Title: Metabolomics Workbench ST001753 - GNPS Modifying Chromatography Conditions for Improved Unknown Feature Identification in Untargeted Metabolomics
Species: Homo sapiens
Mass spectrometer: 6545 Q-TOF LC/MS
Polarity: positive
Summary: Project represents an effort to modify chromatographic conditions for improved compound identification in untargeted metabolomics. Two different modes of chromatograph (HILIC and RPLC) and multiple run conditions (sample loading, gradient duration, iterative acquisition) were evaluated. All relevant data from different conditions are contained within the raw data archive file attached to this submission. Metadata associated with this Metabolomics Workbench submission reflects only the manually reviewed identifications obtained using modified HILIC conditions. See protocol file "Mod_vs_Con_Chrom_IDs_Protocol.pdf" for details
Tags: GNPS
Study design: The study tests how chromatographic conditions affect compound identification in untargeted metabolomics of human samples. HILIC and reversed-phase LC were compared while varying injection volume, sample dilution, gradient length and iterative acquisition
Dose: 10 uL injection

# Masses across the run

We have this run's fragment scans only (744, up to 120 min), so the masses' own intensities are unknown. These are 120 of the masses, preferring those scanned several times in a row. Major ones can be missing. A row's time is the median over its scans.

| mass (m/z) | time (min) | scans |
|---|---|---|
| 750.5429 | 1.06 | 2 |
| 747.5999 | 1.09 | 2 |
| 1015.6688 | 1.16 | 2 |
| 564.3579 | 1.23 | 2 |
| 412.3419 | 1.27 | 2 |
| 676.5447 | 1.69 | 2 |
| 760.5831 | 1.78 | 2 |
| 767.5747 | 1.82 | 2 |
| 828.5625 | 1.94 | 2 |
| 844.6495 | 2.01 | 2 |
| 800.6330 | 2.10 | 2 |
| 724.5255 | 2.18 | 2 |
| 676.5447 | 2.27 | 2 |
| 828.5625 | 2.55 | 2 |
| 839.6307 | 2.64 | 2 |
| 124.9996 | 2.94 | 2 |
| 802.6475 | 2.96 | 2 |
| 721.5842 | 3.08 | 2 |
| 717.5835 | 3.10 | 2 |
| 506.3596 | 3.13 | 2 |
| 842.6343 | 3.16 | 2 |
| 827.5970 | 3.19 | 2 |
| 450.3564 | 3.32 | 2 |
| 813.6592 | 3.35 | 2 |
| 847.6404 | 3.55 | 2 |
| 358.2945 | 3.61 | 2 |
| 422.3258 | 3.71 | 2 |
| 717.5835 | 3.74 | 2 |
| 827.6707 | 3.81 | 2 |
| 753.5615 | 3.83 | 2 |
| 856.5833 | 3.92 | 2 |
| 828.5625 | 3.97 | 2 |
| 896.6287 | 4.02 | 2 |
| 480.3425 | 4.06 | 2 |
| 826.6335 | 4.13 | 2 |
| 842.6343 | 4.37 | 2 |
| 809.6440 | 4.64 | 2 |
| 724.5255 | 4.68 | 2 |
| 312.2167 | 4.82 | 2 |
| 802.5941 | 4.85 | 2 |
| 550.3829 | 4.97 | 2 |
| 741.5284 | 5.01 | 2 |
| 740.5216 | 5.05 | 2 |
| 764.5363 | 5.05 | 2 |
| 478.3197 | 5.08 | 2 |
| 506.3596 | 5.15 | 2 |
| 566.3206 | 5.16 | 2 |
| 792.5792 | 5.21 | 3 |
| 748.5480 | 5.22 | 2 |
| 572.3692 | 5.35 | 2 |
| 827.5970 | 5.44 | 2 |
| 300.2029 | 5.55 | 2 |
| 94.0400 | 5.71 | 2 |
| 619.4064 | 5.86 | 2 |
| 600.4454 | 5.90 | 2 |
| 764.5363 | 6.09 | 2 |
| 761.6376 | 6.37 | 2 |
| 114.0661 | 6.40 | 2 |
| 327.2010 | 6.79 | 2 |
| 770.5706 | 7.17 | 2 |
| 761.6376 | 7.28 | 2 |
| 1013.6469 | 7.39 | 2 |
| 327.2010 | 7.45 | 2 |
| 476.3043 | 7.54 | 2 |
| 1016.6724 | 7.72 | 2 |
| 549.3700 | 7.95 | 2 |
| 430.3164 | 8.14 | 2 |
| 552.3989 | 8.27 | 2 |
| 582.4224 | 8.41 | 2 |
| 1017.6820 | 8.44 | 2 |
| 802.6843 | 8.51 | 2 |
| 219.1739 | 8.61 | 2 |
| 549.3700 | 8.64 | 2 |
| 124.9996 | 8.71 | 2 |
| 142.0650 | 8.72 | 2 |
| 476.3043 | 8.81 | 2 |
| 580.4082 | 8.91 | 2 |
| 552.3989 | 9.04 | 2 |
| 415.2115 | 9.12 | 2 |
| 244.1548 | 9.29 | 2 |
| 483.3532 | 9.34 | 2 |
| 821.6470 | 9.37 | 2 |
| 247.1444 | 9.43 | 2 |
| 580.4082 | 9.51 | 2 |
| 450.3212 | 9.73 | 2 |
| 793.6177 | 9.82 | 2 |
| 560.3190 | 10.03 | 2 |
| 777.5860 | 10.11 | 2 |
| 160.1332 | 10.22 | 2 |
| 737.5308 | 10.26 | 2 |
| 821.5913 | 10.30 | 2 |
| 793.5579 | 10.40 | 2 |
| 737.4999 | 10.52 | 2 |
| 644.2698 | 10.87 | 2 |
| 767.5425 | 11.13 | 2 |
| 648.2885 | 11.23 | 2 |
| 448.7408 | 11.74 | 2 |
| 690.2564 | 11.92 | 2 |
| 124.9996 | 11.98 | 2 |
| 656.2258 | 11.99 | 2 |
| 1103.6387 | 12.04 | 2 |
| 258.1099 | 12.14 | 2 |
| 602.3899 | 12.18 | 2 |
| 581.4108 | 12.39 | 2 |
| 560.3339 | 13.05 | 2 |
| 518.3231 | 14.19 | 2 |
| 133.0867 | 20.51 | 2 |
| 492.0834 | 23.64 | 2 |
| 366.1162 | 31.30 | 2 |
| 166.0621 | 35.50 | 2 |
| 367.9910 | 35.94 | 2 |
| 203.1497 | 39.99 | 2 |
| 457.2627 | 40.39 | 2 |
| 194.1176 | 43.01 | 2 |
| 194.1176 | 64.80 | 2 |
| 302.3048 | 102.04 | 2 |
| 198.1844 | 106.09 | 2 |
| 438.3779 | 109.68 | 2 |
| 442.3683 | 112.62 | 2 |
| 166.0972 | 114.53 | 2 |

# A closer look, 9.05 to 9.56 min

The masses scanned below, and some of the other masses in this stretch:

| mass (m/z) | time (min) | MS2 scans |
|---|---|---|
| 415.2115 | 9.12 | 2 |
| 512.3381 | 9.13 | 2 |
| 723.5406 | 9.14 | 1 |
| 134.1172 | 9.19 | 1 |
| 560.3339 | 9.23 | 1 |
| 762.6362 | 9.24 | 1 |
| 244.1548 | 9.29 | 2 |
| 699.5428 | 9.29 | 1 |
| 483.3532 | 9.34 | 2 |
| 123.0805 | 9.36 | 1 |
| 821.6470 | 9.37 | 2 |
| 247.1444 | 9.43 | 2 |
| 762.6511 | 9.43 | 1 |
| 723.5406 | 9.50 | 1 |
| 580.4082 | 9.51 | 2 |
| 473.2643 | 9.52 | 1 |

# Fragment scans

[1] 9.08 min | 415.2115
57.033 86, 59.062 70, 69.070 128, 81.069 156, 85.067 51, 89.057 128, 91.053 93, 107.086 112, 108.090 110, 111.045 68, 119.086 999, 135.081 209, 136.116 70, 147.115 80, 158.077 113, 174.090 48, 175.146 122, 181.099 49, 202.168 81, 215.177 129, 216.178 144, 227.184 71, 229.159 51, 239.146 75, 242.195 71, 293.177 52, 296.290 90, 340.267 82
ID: Composition C24H31O6+; not identified further. Estimated probability 0.98.
Annotated peaks:
  229.159 C16H21O+
  135.081 C9H11O+
  119.086 C9H11+
  111.045 C6H7O2+
  107.086 C8H11+
  91.053 C7H7+
  81.069 C6H9+
  69.070 C5H9+
  57.033 C3H5O+

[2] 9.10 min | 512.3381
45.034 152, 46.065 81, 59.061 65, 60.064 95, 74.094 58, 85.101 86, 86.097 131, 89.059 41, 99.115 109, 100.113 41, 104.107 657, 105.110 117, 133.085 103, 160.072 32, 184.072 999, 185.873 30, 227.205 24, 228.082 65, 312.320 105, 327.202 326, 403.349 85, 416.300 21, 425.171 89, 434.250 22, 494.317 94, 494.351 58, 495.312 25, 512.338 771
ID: By mass alone: 104.107 C5H14NO+, 86.097 C5H12N+, 85.101 C6H13+, 59.061 C2H7N2+, 46.065 C2H8N+, 45.034 C2H5O+. Formula candidates: C31H46NO5+, score 0.45.

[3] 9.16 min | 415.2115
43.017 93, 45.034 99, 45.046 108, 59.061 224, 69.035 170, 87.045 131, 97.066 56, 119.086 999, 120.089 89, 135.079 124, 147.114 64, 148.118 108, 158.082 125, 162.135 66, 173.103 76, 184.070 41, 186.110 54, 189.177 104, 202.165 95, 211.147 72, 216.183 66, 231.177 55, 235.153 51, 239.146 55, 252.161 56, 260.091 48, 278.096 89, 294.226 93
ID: Ion C24H31O6+, likely [M+H]+ of C24H30O6; structure open. Estimated probability 0.78.
Annotated peaks:
  235.153 C11H23O5+
  211.147 C16H19+
  135.079 C9H11O+
  119.086 C9H11+
  97.066 C6H9O+
  45.034 C2H5O+
  43.017 C2H3O+

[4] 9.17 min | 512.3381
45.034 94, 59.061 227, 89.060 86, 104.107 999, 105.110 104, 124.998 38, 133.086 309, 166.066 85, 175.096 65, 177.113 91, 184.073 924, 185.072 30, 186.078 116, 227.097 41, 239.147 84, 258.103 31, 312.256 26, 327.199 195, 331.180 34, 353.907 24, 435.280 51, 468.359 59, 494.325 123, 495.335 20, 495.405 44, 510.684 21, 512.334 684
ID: Losses from the precursor: H2O to 494.325. By mass alone: 104.107 C5H14NO+, 89.060 C4H9O2+, 59.061 C2H7N2+, 45.034 C2H5O+.

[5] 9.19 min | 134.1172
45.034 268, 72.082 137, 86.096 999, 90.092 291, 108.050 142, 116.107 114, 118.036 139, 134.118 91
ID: Composition C6H16NO2+; not identified further. Estimated probability 1.00. Class: Organonitrogen compounds.
Annotated peaks:
  134.118 C6H16NO2+ precursor
  116.107 C6H14NO+
  90.092 C4H12NO+
  86.096 C5H12N+
  45.034 C2H5O+

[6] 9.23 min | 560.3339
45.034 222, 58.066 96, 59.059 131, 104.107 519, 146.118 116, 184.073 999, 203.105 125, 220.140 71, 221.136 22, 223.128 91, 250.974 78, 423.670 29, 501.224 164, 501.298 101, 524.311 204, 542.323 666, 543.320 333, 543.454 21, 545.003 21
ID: Probably LPC 20:4;O, C28H50NO8P, as [M+H]+. Estimated probability 0.76.
Annotated peaks:
  542.323 C28H49NO7P+
  524.311 C28H47NO6P+
  501.298 C26H46O7P+
  203.105 C13H15O2+
  146.118 C7H16NO2+
  104.107 C5H14NO+
  58.066 C3H8N+
  45.034 C2H5O+

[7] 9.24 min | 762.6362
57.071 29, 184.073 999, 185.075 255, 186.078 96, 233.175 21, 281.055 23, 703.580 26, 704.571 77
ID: ether phosphatidylcholine; PC O-35:0; C43H88NO7P; [M+H]+.

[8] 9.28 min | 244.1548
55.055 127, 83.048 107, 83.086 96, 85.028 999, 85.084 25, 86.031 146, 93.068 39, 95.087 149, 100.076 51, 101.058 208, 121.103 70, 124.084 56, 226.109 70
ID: Tentative composition C12H22NO4+. A better scan would help confirm this. Estimated probability 0.78.
Annotated peaks:
  100.076 C5H10NO+
  85.028 C4H5O2+
  83.086 C6H11+

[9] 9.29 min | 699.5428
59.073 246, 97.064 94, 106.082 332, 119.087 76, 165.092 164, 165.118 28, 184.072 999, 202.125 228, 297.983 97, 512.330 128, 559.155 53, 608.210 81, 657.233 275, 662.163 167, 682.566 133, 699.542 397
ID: Lipid: SM 34:3;O2 (C39H75N2O6P, [M+H]+).
Annotated peaks:
  699.542 C39H76N2O6P+ precursor
  97.064 C6H9O+

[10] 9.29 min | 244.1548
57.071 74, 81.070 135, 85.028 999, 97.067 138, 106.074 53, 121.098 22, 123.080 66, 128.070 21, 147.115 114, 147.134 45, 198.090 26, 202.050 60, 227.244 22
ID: Tentative composition C12H22NO4+. Estimated probability 0.80.
Annotated peaks:
  147.115 C11H15+
  123.080 C8H11O+
  85.028 C4H5O2+
  81.070 C6H9+
  57.071 C4H9+

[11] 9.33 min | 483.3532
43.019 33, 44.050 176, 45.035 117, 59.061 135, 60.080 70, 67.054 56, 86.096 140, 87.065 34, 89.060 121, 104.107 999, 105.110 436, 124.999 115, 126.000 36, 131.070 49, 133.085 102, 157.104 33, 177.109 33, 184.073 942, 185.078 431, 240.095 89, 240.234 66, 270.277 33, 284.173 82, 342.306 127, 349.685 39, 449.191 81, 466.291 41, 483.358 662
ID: By mass alone: 104.107 C5H14NO+, 89.060 C4H9O2+, 86.096 C5H12N+, 67.054 C5H7+, 60.080 C3H10N+, 59.061 C2H7N2+, 45.035 C2H5O+, 44.050 C2H6N+.

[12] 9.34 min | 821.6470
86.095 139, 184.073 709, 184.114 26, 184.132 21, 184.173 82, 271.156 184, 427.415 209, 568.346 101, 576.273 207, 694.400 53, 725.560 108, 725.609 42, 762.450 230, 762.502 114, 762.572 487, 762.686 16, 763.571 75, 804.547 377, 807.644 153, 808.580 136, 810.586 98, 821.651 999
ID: Composition C46H91N2NaO6P+; not identified further. A better scan would help confirm this. Estimated probability 0.95.
Annotated peaks:
  821.651 C46H91N2NaO6P+ precursor
  763.571 C42H81N2NaO6P+
  762.572 C43H82NNaO6P+

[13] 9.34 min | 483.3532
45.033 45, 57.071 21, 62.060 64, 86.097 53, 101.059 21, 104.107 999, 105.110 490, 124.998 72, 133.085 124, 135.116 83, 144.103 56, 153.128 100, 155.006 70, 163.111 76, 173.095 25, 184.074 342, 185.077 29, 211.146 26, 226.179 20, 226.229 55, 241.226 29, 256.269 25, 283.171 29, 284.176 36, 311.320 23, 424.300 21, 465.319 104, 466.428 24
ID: By mass alone: 153.128 C10H17O+, 144.103 C7H14NO2+, 104.107 C5H14NO+, 86.097 C5H12N+, 62.060 C2H8NO+.

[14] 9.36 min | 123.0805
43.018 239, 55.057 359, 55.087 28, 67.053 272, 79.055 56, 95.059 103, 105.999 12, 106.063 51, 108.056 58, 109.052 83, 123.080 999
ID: Tentative composition C8H11O+. The call may need more than this one scan.

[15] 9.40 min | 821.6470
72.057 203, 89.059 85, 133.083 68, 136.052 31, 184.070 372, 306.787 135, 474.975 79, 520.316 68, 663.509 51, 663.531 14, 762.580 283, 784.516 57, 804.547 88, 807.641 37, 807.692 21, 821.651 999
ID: Composition C46H91N2NaO6P+; not identified further. A better scan would help confirm this.

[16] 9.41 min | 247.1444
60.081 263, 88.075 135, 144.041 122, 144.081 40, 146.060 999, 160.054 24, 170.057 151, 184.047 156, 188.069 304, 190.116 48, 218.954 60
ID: Composition C14H19N2O2+; not identified further. Estimated probability 0.98. Class: Carboxylic acids and derivatives. A better scan would help confirm this.
Annotated peaks:
  146.060 C9H8NO+
  144.081 C10H10N+
  88.075 C4H10NO+
  60.081 C3H10N+

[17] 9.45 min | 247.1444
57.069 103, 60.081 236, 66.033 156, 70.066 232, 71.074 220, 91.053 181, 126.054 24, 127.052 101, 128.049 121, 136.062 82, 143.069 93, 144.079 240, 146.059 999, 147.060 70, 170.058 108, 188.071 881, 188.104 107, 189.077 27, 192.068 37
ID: Composition C14H19N2O2+; not identified further. Estimated probability 1.00. Class: Carboxylic acids and derivatives.
Annotated peaks:
  188.071 C11H10NO2+
  128.049 C9H6N+
  70.066 C4H8N+
  66.033 C4H4N+
  60.081 C3H10N+
  57.069 C4H9+

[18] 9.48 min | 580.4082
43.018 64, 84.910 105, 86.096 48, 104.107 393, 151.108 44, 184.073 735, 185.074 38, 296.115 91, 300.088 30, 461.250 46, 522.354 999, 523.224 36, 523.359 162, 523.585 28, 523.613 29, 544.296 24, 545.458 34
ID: Tentative composition C28H59N3O7P+. Estimated probability 0.74.
Annotated peaks:
  522.354 C26H53NO7P+
  296.115 C13H19N3O3P+
  151.108 C5H15N2O3+
  104.107 C5H14NO+
  86.096 C5H12N+
  43.018 C2H3O+

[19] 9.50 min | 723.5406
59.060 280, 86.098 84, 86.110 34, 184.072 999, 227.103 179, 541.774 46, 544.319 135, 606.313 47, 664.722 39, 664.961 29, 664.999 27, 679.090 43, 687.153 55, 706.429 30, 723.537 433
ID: Ion C41H76N2O6P+, likely [M+H]+ of C41H75N2O6P; structure open. Estimated probability 0.77.
Annotated peaks:
  723.537 C41H76N2O6P+ precursor
  59.060 C2H7N2+

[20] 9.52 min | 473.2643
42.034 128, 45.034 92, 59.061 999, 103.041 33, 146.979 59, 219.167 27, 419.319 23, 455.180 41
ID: Composition C22H43NaO7P+; not identified further. Another ion of the same compound would help confirm this. Some main peaks are unassigned, so the spectrum may be mixed.

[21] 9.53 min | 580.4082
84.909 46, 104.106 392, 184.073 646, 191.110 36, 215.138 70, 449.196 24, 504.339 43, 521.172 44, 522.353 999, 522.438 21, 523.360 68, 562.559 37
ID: Tentative composition C28H59N3O7P+. Estimated probability 0.74.
Annotated peaks:
  522.353 C26H53NO7P+
  215.138 C10H19N2O3+
  104.106 C5H14NO+

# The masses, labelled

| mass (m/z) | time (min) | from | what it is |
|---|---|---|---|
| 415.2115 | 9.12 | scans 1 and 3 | probably C24H30O6 [M+H]+ |
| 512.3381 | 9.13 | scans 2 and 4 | unlabelled |
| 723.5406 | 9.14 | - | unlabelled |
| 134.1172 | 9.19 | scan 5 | C6H16NO2+ |
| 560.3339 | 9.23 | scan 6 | likely LPC 20:4;O, C28H50NO8P [M+H]+ |
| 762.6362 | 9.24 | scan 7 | PC O-35:0, C43H88NO7P [M+H]+ |
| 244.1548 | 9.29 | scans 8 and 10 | tentatively C12H22NO4+ |
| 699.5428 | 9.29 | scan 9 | SM 34:3;O2, C39H75N2O6P [M+H]+ |
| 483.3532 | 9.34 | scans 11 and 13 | unlabelled |
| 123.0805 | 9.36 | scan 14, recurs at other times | tentatively C8H11O+ (perhaps background, or a peak's tail) |
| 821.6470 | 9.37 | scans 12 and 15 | probably C46H91N2NaO6P+ |
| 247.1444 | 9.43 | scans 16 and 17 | probably C14H19N2O2+ |
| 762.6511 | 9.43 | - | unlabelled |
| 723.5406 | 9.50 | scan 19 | probably C41H75N2O6P [M+H]+ |
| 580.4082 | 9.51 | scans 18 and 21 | tentatively C28H59N3O7P+ |
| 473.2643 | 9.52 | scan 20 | probably C22H43NaO7P+ (the spectrum may be mixed) |